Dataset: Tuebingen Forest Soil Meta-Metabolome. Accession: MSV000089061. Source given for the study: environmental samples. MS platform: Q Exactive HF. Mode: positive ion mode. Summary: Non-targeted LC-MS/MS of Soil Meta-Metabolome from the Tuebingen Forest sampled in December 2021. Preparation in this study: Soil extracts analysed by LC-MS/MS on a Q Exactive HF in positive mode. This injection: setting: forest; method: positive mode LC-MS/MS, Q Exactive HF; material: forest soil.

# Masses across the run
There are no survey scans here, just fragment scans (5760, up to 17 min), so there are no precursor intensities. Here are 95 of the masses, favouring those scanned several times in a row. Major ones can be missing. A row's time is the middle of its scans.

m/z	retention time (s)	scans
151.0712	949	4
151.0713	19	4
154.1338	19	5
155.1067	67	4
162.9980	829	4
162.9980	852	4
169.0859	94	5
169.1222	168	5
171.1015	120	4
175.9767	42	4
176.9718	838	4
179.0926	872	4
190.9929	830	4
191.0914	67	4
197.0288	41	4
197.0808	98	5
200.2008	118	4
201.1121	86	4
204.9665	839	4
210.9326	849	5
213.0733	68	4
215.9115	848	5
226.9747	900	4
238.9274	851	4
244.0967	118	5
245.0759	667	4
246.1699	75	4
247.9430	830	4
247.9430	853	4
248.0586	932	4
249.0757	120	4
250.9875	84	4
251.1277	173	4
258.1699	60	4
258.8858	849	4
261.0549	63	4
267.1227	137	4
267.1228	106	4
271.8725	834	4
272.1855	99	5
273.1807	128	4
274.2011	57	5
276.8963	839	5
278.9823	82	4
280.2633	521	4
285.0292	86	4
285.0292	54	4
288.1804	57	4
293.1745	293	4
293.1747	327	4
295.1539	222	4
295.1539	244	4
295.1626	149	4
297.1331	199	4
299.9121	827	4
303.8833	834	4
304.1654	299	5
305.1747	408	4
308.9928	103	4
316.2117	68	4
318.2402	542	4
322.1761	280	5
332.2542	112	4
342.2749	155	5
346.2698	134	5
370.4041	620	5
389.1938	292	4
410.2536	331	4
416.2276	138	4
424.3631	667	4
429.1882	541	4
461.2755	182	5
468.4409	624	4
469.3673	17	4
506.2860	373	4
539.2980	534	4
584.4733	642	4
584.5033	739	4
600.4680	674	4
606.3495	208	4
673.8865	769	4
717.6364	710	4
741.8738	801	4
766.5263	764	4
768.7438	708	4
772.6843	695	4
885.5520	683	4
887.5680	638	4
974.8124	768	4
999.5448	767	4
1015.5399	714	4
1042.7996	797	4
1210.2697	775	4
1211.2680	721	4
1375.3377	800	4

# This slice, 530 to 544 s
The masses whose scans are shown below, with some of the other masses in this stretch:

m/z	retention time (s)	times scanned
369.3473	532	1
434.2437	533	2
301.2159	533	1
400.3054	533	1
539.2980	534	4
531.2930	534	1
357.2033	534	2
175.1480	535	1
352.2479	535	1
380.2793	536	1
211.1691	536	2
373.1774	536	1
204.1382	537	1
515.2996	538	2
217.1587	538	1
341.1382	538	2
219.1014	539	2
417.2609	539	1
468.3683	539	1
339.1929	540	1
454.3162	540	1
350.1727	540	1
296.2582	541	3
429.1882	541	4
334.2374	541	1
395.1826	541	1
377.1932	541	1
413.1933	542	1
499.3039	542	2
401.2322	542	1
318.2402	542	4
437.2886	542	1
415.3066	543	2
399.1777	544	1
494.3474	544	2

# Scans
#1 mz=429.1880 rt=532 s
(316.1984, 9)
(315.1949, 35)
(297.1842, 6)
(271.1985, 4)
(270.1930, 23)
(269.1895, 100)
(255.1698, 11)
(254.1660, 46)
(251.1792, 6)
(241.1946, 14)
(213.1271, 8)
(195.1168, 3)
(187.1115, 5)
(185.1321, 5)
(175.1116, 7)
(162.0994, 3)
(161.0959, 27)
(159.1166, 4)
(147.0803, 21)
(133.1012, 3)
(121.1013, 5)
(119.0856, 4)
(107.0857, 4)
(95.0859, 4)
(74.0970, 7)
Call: Tentative composition C22H30NaO7+. This ion alone may not settle the call.

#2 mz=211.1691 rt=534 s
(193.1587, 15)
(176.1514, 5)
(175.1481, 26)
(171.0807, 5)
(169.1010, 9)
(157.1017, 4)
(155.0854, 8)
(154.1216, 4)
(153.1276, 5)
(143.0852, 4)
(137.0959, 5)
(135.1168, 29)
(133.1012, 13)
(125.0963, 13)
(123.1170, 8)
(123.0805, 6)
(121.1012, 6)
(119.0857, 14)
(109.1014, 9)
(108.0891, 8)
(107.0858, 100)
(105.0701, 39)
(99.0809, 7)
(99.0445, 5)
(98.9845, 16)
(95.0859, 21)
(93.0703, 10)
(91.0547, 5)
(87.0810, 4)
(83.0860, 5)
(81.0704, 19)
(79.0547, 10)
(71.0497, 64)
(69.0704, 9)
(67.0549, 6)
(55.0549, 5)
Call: Ion formula C13H23O2+; adduct and structure open.
Annotated peaks:
  m/z 55.0549 C4H7+ (C9H16O2 lost)
  m/z 67.0549 C5H7+ (C8H16O2 lost)
  m/z 69.0704 C5H9+ (C8H14O2 lost)
  m/z 71.0497 C4H7O+ (C9H16O lost)
  m/z 79.0547 C6H7+ (C7H16O2 lost)
  m/z 81.0704 C6H9+ (C7H14O2 lost)
  m/z 83.0860 C6H11+ (C7H12O2 lost)
  m/z 87.0810 C5H11O+ (C8H12O lost)
  m/z 91.0547 C7H7+
  m/z 93.0703 C7H9+ (C6H14O2 lost)
  m/z 95.0859 C7H11+ (C6H12O2 lost)
  m/z 99.0445 C5H7O2+ (C8H16 lost)
  m/z 99.0809 C6H11O+ (C7H12O lost)
  m/z 105.0701 C8H9+
  m/z 107.0858 C8H11+ (C5H12O2 lost)
  m/z 109.1014 C8H13+ (C5H10O2 lost)
  m/z 123.1170 C9H15+ (C4H8O2 lost)
  m/z 125.0963 C8H13O+ (C5H10O lost)
  m/z 135.1168 C10H15+ (C3H8O2 lost)
  m/z 137.0959 C9H13O+ (C4H10O lost)
  m/z 153.1276 C10H17O+ (C3H6O lost)
  m/z 175.1481 C13H19+ (2 H2O lost)
  m/z 193.1587 C13H21O+ (H2O lost)

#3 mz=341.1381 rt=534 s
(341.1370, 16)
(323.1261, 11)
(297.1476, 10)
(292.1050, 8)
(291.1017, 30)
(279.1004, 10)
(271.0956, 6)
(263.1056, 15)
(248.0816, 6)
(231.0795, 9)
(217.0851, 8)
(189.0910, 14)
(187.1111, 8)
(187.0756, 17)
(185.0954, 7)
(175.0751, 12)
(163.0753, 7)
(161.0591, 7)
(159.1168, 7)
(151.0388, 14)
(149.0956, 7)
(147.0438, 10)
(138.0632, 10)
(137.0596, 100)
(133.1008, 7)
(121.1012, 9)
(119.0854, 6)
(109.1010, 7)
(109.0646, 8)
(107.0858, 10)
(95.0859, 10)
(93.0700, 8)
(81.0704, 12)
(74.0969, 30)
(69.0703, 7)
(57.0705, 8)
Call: Ion formula C20H21O5+; adduct and structure open.
Chance of each structure:
  pinoresinol, COc1cc(C2OCC3C(c4ccc(O)c(OC)c4)OCC23)ccc1O as [M+H-H2O]+ (23%)
  COc1cc(C2OCC3C(c4ccc5c(c4)CO5)OCC23)ccc1O as [M+H]+ (3%)
  other (74%)
Annotated peaks:
  m/z 57.0705 C4H9+
  m/z 69.0703 C5H9+
  m/z 81.0704 C6H9+
  m/z 93.0700 C7H9+
  m/z 95.0859 C7H11+
  m/z 107.0858 C8H11+
  m/z 109.0646 C7H9O+
  m/z 109.1010 C8H13+
  m/z 119.0854 C9H11+
  m/z 137.0596 C8H9O2+
  m/z 147.0438 C9H7O2+ (C11H14O3 lost)
  m/z 151.0388 C8H7O3+ (C12H14O2 lost)
  m/z 161.0591 C10H9O2+ (C10H12O3 lost)
  m/z 163.0753 C10H11O2+ (C10H10O3 lost)
  m/z 175.0751 C11H11O2+ (C9H10O3 lost)
  m/z 187.0756 C12H11O2+ (C8H10O3 lost)
  m/z 189.0910 C12H13O2+ (C8H8O3 lost)
  m/z 291.1017 C19H15O3+
  m/z 341.1370 C20H21O5+ (precursor)

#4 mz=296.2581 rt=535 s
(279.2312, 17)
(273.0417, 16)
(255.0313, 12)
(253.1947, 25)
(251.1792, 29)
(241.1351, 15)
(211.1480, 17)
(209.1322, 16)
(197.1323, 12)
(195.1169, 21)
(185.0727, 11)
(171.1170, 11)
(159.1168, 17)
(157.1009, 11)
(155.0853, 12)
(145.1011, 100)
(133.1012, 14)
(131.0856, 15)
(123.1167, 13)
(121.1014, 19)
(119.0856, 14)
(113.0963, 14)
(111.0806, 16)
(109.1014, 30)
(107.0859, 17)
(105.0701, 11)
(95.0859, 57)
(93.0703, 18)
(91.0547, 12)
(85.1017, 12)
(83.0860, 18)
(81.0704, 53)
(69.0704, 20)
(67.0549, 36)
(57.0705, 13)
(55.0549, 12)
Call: C18H34NO2+; most likely C18H30O2 as [M+NH4]+. No structure assigned.
Annotated peaks:
  m/z 55.0549 C4H7+
  m/z 57.0705 C4H9+
  m/z 67.0549 C5H7+
  m/z 69.0704 C5H9+
  m/z 81.0704 C6H9+
  m/z 83.0860 C6H11+
  m/z 85.1017 C6H13+
  m/z 91.0547 C7H7+
  m/z 93.0703 C7H9+
  m/z 95.0859 C7H11+
  m/z 105.0701 C8H9+
  m/z 107.0859 C8H11+ (C10H23NO2 lost)
  m/z 109.1014 C8H13+ (C10H21NO2 lost)
  m/z 111.0806 C7H11O+ (C11H23NO lost)
  m/z 113.0963 C7H13O+ (C11H21NO lost)
  m/z 119.0856 C9H11+
  m/z 123.1167 C9H15+ (C9H19NO2 lost)
  m/z 157.1009 C12H13+

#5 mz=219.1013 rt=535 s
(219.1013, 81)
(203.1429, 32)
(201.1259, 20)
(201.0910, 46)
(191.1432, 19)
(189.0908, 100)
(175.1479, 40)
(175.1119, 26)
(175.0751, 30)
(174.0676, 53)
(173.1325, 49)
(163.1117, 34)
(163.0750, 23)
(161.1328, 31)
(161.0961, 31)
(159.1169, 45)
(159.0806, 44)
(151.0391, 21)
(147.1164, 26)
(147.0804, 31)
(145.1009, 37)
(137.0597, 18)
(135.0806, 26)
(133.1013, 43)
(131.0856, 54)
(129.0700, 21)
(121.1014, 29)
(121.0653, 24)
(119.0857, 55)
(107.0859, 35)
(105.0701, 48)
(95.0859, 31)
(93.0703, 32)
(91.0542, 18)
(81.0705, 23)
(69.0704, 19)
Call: Ion formula C13H15O3+; adduct and structure open.
Annotated peaks:
  m/z 69.0704 C5H9+ (C8H6O3 lost)
  m/z 81.0705 C6H9+ (C7H6O3 lost)
  m/z 91.0542 C7H7+ (C6H8O3 lost)
  m/z 93.0703 C7H9+ (C6H6O3 lost)
  m/z 95.0859 C7H11+ (C6H4O3 lost)
  m/z 105.0701 C8H9+ (C5H6O3 lost)
  m/z 107.0859 C8H11+ (C5H4O3 lost)
  m/z 119.0857 C9H11+ (C4H4O3 lost)
  m/z 121.0653 C8H9O+ (C5H6O2 lost)
  m/z 129.0700 C10H9+ (C3H6O3 lost)
  m/z 137.0597 C8H9O2+ (C5H6O lost)
  m/z 147.1164 C11H15+ (C2O3 lost)
  m/z 151.0391 C8H7O3+ (C5H8 lost)
  m/z 159.0806 C11H11O+ (C2H4O2 lost)
  m/z 161.0961 C11H13O+ (C2H2O2 lost)
  m/z 163.0750 C10H11O2+ (C3H4O lost)
  m/z 163.1117 C11H15O+ (C2O2 lost)
  m/z 174.0676 C11H10O2+•
  m/z 175.0751 C11H11O2+ (C2H4O lost)
  m/z 175.1119 C12H15O+ (CO2 lost)
  m/z 189.0908 C12H13O2+ (CH2O lost)
  m/z 201.0910 C13H13O2+ (H2O lost)
  m/z 219.1013 C13H15O3+ (precursor)

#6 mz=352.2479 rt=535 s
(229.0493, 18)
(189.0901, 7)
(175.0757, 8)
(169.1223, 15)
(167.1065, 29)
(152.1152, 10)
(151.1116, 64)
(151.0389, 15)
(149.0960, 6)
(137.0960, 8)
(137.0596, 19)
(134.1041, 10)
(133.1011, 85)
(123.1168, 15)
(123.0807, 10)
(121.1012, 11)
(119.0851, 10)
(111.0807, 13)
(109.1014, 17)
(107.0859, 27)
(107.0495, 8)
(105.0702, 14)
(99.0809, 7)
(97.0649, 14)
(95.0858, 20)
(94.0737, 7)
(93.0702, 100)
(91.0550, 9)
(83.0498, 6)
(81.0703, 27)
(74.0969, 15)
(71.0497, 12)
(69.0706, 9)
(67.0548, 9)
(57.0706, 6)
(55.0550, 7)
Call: Ion formula C20H34NO4+; adduct and structure open.
Annotated peaks:
  m/z 55.0550 C4H7+
  m/z 57.0706 C4H9+
  m/z 67.0548 C5H7+
  m/z 69.0706 C5H9+
  m/z 71.0497 C4H7O+
  m/z 81.0703 C6H9+
  m/z 83.0498 C5H7O+
  m/z 91.0550 C7H7+
  m/z 93.0702 C7H9+
  m/z 95.0858 C7H11+
  m/z 97.0649 C6H9O+
  m/z 99.0809 C6H11O+
  m/z 105.0702 C8H9+
  m/z 107.0495 C7H7O+
  m/z 107.0859 C8H11+
  m/z 109.1014 C8H13+
  m/z 111.0807 C7H11O+
  m/z 119.0851 C9H11+
  m/z 123.1168 C9H15+
  m/z 137.0596 C8H9O2+
  m/z 137.0960 C9H13O+
  m/z 151.0389 C8H7O3+
  m/z 151.1116 C10H15O+
  m/z 167.1065 C10H15O2+ (C10H19NO2 lost)
  m/z 169.1223 C10H17O2+ (C10H17NO2 lost)
  m/z 175.0757 C11H11O2+

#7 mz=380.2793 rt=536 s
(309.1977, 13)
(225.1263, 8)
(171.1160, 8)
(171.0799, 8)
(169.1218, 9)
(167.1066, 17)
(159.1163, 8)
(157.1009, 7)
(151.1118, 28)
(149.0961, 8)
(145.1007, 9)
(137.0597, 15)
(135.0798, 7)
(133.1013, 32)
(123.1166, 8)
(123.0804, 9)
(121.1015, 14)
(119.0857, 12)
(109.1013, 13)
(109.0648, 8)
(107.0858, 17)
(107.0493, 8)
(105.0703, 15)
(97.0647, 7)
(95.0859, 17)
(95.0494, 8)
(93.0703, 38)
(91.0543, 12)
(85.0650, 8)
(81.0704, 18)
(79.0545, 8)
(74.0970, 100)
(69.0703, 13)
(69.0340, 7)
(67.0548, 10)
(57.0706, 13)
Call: Ion formula C22H38NO4+; adduct and structure open.
Annotated peaks:
  m/z 57.0706 C4H9+
  m/z 67.0548 C5H7+
  m/z 69.0340 C4H5O+
  m/z 69.0703 C5H9+
  m/z 79.0545 C6H7+
  m/z 81.0704 C6H9+
  m/z 85.0650 C5H9O+
  m/z 91.0543 C7H7+
  m/z 93.0703 C7H9+
  m/z 95.0494 C6H7O+
  m/z 95.0859 C7H11+
  m/z 97.0647 C6H9O+
  m/z 105.0703 C8H9+
  m/z 107.0493 C7H7O+
  m/z 107.0858 C8H11+
  m/z 109.0648 C7H9O+
  m/z 109.1013 C8H13+
  m/z 119.0857 C9H11+
  m/z 123.1166 C9H15+
  m/z 137.0597 C8H9O2+
  m/z 151.1118 C10H15O+
  m/z 157.1009 C12H13+
  m/z 167.1066 C10H15O2+
  m/z 169.1218 C10H17O2+
  m/z 171.0799 C12H11O+

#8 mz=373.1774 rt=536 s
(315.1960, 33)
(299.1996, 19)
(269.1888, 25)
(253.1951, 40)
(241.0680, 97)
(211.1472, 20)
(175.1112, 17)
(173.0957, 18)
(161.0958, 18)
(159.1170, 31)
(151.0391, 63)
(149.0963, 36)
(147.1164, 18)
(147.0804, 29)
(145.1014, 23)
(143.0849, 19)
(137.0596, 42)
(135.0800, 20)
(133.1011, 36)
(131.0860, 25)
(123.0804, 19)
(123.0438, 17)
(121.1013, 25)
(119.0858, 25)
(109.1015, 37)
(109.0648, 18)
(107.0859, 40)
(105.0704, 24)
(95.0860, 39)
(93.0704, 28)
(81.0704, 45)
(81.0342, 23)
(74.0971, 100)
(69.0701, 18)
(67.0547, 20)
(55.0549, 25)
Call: C20H30KO4+; most likely C20H30O4 as [M+K]+. No structure assigned. This ion alone may not settle the call.
Annotated peaks:
  m/z 55.0549 C4H7+
  m/z 67.0547 C5H7+
  m/z 69.0701 C5H9+
  m/z 81.0342 C5H5O+
  m/z 81.0704 C6H9+
  m/z 93.0704 C7H9+
  m/z 95.0860 C7H11+
  m/z 105.0704 C8H9+
  m/z 107.0859 C8H11+
  m/z 109.0648 C7H9O+
  m/z 109.1015 C8H13+
  m/z 119.0858 C9H11+
  m/z 123.0438 C7H7O2+
  m/z 137.0596 C8H9O2+
  m/z 143.0849 C11H11+
  m/z 147.1164 C11H15+
  m/z 151.0391 C8H7O3+
  m/z 161.0958 C11H13O+
  m/z 173.0957 C12H13O+
  m/z 175.1112 C12H15O+ (C8H15KO3 lost)
  m/z 211.1472 C11H24KO+ (C9H6O3 lost)
  m/z 253.1951 C19H25+
  m/z 315.1960 C20H27O3+

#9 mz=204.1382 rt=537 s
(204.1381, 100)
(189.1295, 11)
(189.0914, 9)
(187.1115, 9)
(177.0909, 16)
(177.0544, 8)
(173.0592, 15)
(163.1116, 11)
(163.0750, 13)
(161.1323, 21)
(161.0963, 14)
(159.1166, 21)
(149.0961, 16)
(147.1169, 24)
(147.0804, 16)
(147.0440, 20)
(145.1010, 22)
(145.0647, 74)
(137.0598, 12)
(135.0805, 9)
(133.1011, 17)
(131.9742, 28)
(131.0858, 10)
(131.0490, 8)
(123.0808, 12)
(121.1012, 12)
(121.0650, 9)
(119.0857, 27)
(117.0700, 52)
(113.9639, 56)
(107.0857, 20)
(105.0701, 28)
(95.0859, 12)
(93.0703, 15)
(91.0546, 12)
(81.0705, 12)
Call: Ion formula C13H18NO+; adduct and structure open.
Annotated peaks:
  m/z 81.0705 C6H9+ (C7H9NO lost)
  m/z 91.0546 C7H7+ (C6H11NO lost)
  m/z 93.0703 C7H9+ (C6H9NO lost)
  m/z 95.0859 C7H11+ (C6H7NO lost)
  m/z 105.0701 C8H9+ (C5H9NO lost)
  m/z 107.0857 C8H11+ (C5H7NO lost)
  m/z 117.0700 C9H9+ (C4H9NO lost)
  m/z 119.0857 C9H11+ (C4H7NO lost)
  m/z 121.0650 C8H9O+ (C5H9N lost)
  m/z 131.0490 C9H7O+ (C4H11N lost)
  m/z 145.0647 C10H9O+ (C3H9N lost)
  m/z 147.1169 C11H15+ (C2H3NO lost)
  m/z 161.0963 C11H13O+ (C2H5N lost)
  m/z 161.1323 C12H17+ (HNCO lost)
  m/z 163.1116 C11H15O+ (C2H3N lost)
  m/z 187.1115 C13H15O+ (NH3 lost)
  m/z 204.1381 C13H18NO+ (precursor)

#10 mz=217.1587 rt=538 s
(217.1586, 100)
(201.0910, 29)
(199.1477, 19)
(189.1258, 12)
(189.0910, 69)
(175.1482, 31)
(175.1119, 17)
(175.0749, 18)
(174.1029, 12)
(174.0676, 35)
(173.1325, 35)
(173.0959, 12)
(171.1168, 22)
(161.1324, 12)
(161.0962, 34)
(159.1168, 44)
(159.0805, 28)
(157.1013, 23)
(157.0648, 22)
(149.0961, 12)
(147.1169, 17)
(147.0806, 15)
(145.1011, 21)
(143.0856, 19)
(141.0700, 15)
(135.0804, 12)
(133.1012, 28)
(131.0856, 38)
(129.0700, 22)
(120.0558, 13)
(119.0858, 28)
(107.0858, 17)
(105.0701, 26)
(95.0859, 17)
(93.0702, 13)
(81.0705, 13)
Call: Ion formula C15H21O+; adduct and structure open.
Annotated peaks:
  m/z 81.0705 C6H9+ (C9H12O lost)
  m/z 93.0702 C7H9+ (C8H12O lost)
  m/z 95.0859 C7H11+ (C8H10O lost)
  m/z 105.0701 C8H9+ (C7H12O lost)
  m/z 107.0858 C8H11+ (C7H10O lost)
  m/z 119.0858 C9H11+ (C6H10O lost)
  m/z 129.0700 C10H9+ (C5H12O lost)
  m/z 143.0856 C11H11+ (C4H10O lost)
  m/z 147.1169 C11H15+ (C4H6O lost)
  m/z 157.1013 C12H13+ (C3H8O lost)
  m/z 159.0805 C11H11O+ (C4H10 lost)
  m/z 161.0962 C11H13O+ (C4H8 lost)
  m/z 161.1324 C12H17+ (C3H4O lost)
  m/z 171.1168 C13H15+ (C2H6O lost)
  m/z 173.0959 C12H13O+ (C3H8 lost)
  m/z 173.1325 C13H17+ (C2H4O lost)
  m/z 175.1119 C12H15O+ (C3H6 lost)
  m/z 175.1482 C13H19+ (C2H2O lost)
  m/z 199.1477 C15H19+ (H2O lost)
  m/z 217.1586 C15H21O+ (precursor)

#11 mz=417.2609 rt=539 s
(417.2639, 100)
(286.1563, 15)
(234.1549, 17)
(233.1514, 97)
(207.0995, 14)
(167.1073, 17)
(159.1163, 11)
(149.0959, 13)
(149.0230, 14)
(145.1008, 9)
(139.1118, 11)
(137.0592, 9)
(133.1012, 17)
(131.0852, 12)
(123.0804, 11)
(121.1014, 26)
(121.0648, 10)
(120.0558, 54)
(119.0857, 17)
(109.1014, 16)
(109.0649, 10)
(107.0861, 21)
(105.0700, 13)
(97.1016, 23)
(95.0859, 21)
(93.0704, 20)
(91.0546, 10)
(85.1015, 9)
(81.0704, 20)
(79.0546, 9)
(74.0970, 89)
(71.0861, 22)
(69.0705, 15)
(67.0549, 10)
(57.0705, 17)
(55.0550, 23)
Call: Tentative composition C23H38NaO5+.
Annotated peaks:
  m/z 55.0550 C4H7+
  m/z 57.0705 C4H9+
  m/z 67.0549 C5H7+
  m/z 69.0705 C5H9+
  m/z 71.0861 C5H11+
  m/z 79.0546 C6H7+
  m/z 81.0704 C6H9+
  m/z 85.1015 C6H13+
  m/z 91.0546 C7H7+
  m/z 93.0704 C7H9+
  m/z 95.0859 C7H11+
  m/z 97.1016 C7H13+
  m/z 105.0700 C8H9+
  m/z 107.0861 C8H11+
  m/z 109.0649 C7H9O+
  m/z 109.1014 C8H13+
  m/z 119.0857 C9H11+
  m/z 121.0648 C8H9O+
  m/z 137.0592 C8H9O2+
  m/z 139.1118 C9H15O+
  m/z 149.0230 C8H5O3+
  m/z 167.1073 C10H15O2+
  m/z 207.0995 C10H16NaO3+
  m/z 233.1514 C13H22NaO2+ (C10H16O3 lost)
  m/z 417.2639 C23H38NaO5+ (precursor)

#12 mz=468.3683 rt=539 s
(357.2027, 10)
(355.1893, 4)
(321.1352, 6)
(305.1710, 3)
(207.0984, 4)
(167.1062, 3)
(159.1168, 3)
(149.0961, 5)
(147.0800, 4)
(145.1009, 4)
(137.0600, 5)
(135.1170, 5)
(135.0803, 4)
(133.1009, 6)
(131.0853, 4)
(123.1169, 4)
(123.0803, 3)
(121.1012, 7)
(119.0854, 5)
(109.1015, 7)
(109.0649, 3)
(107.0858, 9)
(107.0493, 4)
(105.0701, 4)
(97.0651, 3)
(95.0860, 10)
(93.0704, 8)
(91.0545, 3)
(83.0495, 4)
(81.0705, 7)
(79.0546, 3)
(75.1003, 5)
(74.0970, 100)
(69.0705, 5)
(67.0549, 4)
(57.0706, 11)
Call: Tentative composition C27H50NO5+.
Annotated peaks:
  m/z 57.0706 C4H9+
  m/z 67.0549 C5H7+
  m/z 69.0705 C5H9+
  m/z 74.0970 C4H12N+
  m/z 81.0705 C6H9+
  m/z 93.0704 C7H9+
  m/z 95.0860 C7H11+
  m/z 107.0858 C8H11+
  m/z 109.1015 C8H13+
  m/z 119.0854 C9H11+
  m/z 123.1169 C9H15+
  m/z 135.1170 C10H15+
  m/z 137.0600 C8H9O2+

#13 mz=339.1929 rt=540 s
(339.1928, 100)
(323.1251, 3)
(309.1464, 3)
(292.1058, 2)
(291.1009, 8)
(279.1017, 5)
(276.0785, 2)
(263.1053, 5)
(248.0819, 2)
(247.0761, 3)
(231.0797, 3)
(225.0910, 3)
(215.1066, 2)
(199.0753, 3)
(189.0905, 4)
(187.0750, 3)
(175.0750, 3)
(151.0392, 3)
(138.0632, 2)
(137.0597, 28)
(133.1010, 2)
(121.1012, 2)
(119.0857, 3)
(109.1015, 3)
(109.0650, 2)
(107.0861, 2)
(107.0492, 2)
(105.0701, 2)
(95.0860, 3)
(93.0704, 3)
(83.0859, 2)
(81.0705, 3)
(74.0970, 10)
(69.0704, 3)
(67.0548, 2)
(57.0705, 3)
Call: C20H28NaO3+; most likely C20H28O3 as [M+Na]+. No structure assigned.
Chance of each structure for C20H28O3 [M+Na]+:
  CC(C)c1ccc2c(c1)C(O)CC1C(C)(C(=O)O)CCCC21C (7%)
  Pisiferic acid, CC(C)c1cc2c(cc1O)C1(C(=O)O)CCCC(C)(C)C1CC2 (4%)
  other (89%)
Annotated peaks:
  m/z 57.0705 C4H9+
  m/z 67.0548 C5H7+
  m/z 69.0704 C5H9+
  m/z 81.0705 C6H9+
  m/z 83.0859 C6H11+
  m/z 93.0704 C7H9+
  m/z 95.0860 C7H11+
  m/z 105.0701 C8H9+
  m/z 107.0492 C7H7O+
  m/z 107.0861 C8H11+
  m/z 109.0650 C7H9O+
  m/z 109.1015 C8H13+
  m/z 119.0857 C9H11+
  m/z 137.0597 C8H9O2+
  m/z 151.0392 C8H7O3+ (C12H21Na lost)
  m/z 175.0750 C11H11O2+ (C9H17NaO lost)
  m/z 187.0750 C12H11O2+ (C8H17NaO lost)
  m/z 189.0905 C12H13O2+ (C8H15NaO lost)
  m/z 199.0753 C13H11O2+
  m/z 215.1066 C14H15O2+ (C6H13NaO lost)
  m/z 309.1464 C18H22NaO3+ (C2H6 lost)
  m/z 339.1928 C20H28NaO3+ (precursor)

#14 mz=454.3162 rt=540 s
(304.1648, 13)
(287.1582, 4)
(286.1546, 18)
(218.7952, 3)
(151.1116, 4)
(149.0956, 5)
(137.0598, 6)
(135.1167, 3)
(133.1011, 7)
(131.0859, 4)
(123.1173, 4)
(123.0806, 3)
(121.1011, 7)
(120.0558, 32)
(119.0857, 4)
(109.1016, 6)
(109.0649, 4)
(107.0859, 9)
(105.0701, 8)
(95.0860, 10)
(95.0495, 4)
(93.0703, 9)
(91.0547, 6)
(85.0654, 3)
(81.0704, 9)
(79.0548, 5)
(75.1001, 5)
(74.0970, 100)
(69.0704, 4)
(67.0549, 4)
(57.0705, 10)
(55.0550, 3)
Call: Tentative composition C25H44NO6+.
Annotated peaks:
  m/z 57.0705 C4H9+
  m/z 79.0548 C6H7+
  m/z 81.0704 C6H9+
  m/z 91.0547 C7H7+
  m/z 93.0703 C7H9+
  m/z 95.0495 C6H7O+
  m/z 95.0860 C7H11+
  m/z 105.0701 C8H9+
  m/z 107.0859 C8H11+
  m/z 109.0649 C7H9O+
  m/z 109.1016 C8H13+
  m/z 137.0598 C8H9O2+

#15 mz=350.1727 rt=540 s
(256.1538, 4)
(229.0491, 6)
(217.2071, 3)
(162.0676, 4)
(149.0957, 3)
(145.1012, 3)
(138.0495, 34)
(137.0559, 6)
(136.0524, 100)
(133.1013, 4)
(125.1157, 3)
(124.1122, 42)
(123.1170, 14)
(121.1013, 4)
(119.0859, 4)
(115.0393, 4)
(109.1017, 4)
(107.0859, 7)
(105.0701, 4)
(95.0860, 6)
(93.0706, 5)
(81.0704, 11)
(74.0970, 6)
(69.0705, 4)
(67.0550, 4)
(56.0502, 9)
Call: Small ions: 124.1122 C8H14N+, 123.1170 C9H15+, 107.0859 C8H11+, 95.0860 C7H11+, 81.0704 C6H9+, 74.0970 C4H12N+.

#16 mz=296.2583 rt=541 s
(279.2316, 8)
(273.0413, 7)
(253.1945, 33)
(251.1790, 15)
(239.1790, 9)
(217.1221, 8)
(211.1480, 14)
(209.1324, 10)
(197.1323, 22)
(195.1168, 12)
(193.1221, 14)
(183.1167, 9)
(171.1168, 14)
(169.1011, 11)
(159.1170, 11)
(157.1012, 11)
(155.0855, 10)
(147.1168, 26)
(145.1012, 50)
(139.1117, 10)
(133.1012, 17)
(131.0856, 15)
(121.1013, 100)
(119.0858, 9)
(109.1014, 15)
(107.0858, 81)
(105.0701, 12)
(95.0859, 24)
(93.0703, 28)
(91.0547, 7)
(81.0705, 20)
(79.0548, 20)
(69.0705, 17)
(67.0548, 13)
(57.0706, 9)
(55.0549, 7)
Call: Ion formula C18H34NO2+; adduct and structure open.
Annotated peaks:
  m/z 55.0549 C4H7+
  m/z 57.0706 C4H9+
  m/z 67.0548 C5H7+
  m/z 69.0705 C5H9+
  m/z 79.0548 C6H7+
  m/z 81.0705 C6H9+
  m/z 91.0547 C7H7+
  m/z 93.0703 C7H9+
  m/z 95.0859 C7H11+
  m/z 105.0701 C8H9+
  m/z 107.0858 C8H11+ (C10H23NO2 lost)
  m/z 109.1014 C8H13+ (C10H21NO2 lost)
  m/z 119.0858 C9H11+
  m/z 139.1117 C9H15O+ (C9H19NO lost)
  m/z 147.1168 C11H15+
  m/z 157.1012 C12H13+
  m/z 279.2316 C18H31O2+ (NH3 lost)

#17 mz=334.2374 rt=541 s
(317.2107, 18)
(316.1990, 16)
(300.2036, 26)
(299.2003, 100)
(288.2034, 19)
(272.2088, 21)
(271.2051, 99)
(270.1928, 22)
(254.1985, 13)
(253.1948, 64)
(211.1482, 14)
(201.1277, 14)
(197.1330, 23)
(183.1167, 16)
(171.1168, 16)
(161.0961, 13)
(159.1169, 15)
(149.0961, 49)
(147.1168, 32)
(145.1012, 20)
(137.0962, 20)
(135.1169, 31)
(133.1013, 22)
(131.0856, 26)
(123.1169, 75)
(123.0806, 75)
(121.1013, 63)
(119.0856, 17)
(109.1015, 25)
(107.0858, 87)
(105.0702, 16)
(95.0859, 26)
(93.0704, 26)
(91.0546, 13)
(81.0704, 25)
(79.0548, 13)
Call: Comes out with scan 13, and the two masses fit one molecule, C20H28O3, as [M+Na]+ there and [M+NH4]+ here. So this ion is probably C20H32NO3+.
Annotated peaks:
  m/z 79.0548 C6H7+
  m/z 81.0704 C6H9+
  m/z 91.0546 C7H7+
  m/z 93.0704 C7H9+
  m/z 95.0859 C7H11+
  m/z 105.0702 C8H9+
  m/z 107.0858 C8H11+
  m/z 109.1015 C8H13+
  m/z 119.0856 C9H11+
  m/z 123.1169 C9H15+
  m/z 135.1169 C10H15+ (C10H17NO3 lost)
  m/z 137.0962 C9H13O+ (C11H19NO2 lost)
  m/z 147.1168 C11H15+ (C9H17NO3 lost)
  m/z 161.0961 C11H13O+ (C9H19NO2 lost)
  m/z 171.1168 C13H15+ (C7H17NO3 lost)
  m/z 183.1167 C14H15+
  m/z 201.1277 C14H17O+ (C6H15NO2 lost)
  m/z 253.1948 C19H25+
  m/z 299.2003 C20H27O2+ (H2O + NH3 lost)

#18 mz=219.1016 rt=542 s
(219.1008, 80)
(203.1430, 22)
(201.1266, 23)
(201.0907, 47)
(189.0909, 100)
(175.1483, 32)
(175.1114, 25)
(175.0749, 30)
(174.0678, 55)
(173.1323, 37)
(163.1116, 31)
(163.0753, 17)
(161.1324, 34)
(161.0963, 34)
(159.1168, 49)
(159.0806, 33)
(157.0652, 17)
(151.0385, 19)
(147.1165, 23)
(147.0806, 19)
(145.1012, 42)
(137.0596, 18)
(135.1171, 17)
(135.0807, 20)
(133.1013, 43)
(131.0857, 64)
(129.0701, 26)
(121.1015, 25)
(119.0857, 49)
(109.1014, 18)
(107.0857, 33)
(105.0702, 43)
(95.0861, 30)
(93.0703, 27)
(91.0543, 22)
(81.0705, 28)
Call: Ion formula C13H15O3+; adduct and structure open.
Annotated peaks:
  m/z 81.0705 C6H9+ (C7H6O3 lost)
  m/z 91.0543 C7H7+ (C6H8O3 lost)
  m/z 93.0703 C7H9+ (C6H6O3 lost)
  m/z 95.0861 C7H11+ (C6H4O3 lost)
  m/z 105.0702 C8H9+ (C5H6O3 lost)
  m/z 107.0857 C8H11+ (C5H4O3 lost)
  m/z 119.0857 C9H11+ (C4H4O3 lost)
  m/z 129.0701 C10H9+ (C3H6O3 lost)
  m/z 135.1171 C10H15+ (C3O3 lost)
  m/z 137.0596 C8H9O2+ (C5H6O lost)
  m/z 147.1165 C11H15+ (C2O3 lost)
  m/z 151.0385 C8H7O3+ (C5H8 lost)
  m/z 157.0652 C11H9O+ (C2H6O2 lost)
  m/z 159.0806 C11H11O+ (C2H4O2 lost)
  m/z 161.0963 C11H13O+ (C2H2O2 lost)
  m/z 163.0753 C10H11O2+ (C3H4O lost)
  m/z 163.1116 C11H15O+ (C2O2 lost)
  m/z 174.0678 C11H10O2+•
  m/z 175.0749 C11H11O2+ (C2H4O lost)
  m/z 175.1114 C12H15O+ (CO2 lost)
  m/z 189.0909 C12H13O2+ (CH2O lost)
  m/z 201.0907 C13H13O2+ (H2O lost)
  m/z 219.1008 C13H15O3+ (precursor)

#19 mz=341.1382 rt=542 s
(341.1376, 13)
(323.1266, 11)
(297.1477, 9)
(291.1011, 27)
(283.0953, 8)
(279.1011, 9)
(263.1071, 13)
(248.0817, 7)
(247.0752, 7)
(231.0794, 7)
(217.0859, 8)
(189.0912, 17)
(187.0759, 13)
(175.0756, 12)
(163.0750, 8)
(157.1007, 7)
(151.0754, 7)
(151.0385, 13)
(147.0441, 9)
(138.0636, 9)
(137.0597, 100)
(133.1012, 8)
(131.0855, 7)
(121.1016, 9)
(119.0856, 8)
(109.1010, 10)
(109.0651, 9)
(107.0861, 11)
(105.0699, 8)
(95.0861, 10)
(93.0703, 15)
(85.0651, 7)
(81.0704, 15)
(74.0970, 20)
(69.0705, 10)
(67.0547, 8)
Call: Ion formula C20H21O5+; adduct and structure open.
Chance of each structure:
  pinoresinol, COc1cc(C2OCC3C(c4ccc(O)c(OC)c4)OCC23)ccc1O as [M+H-H2O]+ (23%)
  COc1cc(C2OCC3C(c4ccc5c(c4)CO5)OCC23)ccc1O as [M+H]+ (3%)
  other (74%)
Annotated peaks:
  m/z 67.0547 C5H7+
  m/z 69.0705 C5H9+
  m/z 81.0704 C6H9+
  m/z 85.0651 C5H9O+
  m/z 93.0703 C7H9+
  m/z 95.0861 C7H11+
  m/z 105.0699 C8H9+
  m/z 107.0861 C8H11+
  m/z 109.0651 C7H9O+
  m/z 109.1010 C8H13+
  m/z 119.0856 C9H11+
  m/z 137.0597 C8H9O2+
  m/z 147.0441 C9H7O2+ (C11H14O3 lost)
  m/z 151.0385 C8H7O3+ (C12H14O2 lost)
  m/z 151.0754 C9H11O2+ (C11H10O3 lost)
  m/z 157.1007 C12H13+ (C8H8O5 lost)
  m/z 163.0750 C10H11O2+ (C10H10O3 lost)
  m/z 175.0756 C11H11O2+ (C9H10O3 lost)
  m/z 187.0759 C12H11O2+ (C8H10O3 lost)
  m/z 189.0912 C12H13O2+ (C8H8O3 lost)
  m/z 217.0859 C13H13O3+ (C7H8O2 lost)
  m/z 247.0752 C17H11O2+
  m/z 263.1071 C18H15O2+ (C2H6O3 lost)
  m/z 341.1376 C20H21O5+ (precursor)

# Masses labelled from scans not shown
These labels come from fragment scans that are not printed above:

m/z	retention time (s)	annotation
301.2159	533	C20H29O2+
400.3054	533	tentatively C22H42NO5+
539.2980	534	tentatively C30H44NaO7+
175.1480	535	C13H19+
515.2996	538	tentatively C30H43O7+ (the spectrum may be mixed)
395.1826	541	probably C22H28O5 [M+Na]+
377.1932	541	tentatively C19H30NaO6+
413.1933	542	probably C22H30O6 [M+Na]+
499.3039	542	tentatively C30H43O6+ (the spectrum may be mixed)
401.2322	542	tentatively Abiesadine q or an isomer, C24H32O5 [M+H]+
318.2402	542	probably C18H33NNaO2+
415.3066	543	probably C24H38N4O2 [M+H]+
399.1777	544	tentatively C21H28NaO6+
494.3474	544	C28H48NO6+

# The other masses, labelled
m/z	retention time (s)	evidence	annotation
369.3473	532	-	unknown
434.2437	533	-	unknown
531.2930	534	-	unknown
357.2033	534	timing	probably [M+Na]+ of the molecule that gives 373.1774 (C20H30O4)
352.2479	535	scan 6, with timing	probably [M+NH4]+ of the molecule that gives 373.1774 (C20H30O4)
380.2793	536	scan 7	C22H38NO4+
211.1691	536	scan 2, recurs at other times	C13H23O2+ (perhaps background, or a peak's tail)
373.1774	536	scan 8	probably C20H30O4 [M+K]+
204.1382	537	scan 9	C13H18NO+
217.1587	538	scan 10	C15H21O+
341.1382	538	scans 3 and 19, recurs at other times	C20H21O5+ (perhaps background, or a peak's tail)
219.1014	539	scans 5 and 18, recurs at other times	C13H15O3+ (perhaps background, or a peak's tail)
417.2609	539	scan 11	tentatively C23H38NaO5+
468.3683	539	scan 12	tentatively C27H50NO5+
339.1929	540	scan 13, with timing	probably [M+Na]+ of the molecule that gives 334.2374 (C20H28O3)
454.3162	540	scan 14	tentatively C25H44NO6+
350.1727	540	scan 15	unknown
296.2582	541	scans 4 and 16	probably C18H30O2 [M+NH4]+
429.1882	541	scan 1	tentatively C22H30NaO7+
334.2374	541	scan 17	probably C20H28O3 [M+NH4]+
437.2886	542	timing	probably [M+Na]+ of the molecule that gives 415.3066 (C24H38N4O2)

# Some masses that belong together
- At 536 s, 3 masses probably come from one molecule, C20H30O4: 373.1774 [M+K]+, 357.2033 [M+Na]+ and 352.2479 [M+NH4]+.
- At 541 s, 2 masses probably come from one molecule, C20H28O3: 334.2374 [M+NH4]+ and 339.1929 [M+Na]+.
- At 543 s, 2 masses probably come from one molecule, C24H38N4O2: 415.3066 [M+H]+ and 437.2886 [M+Na]+.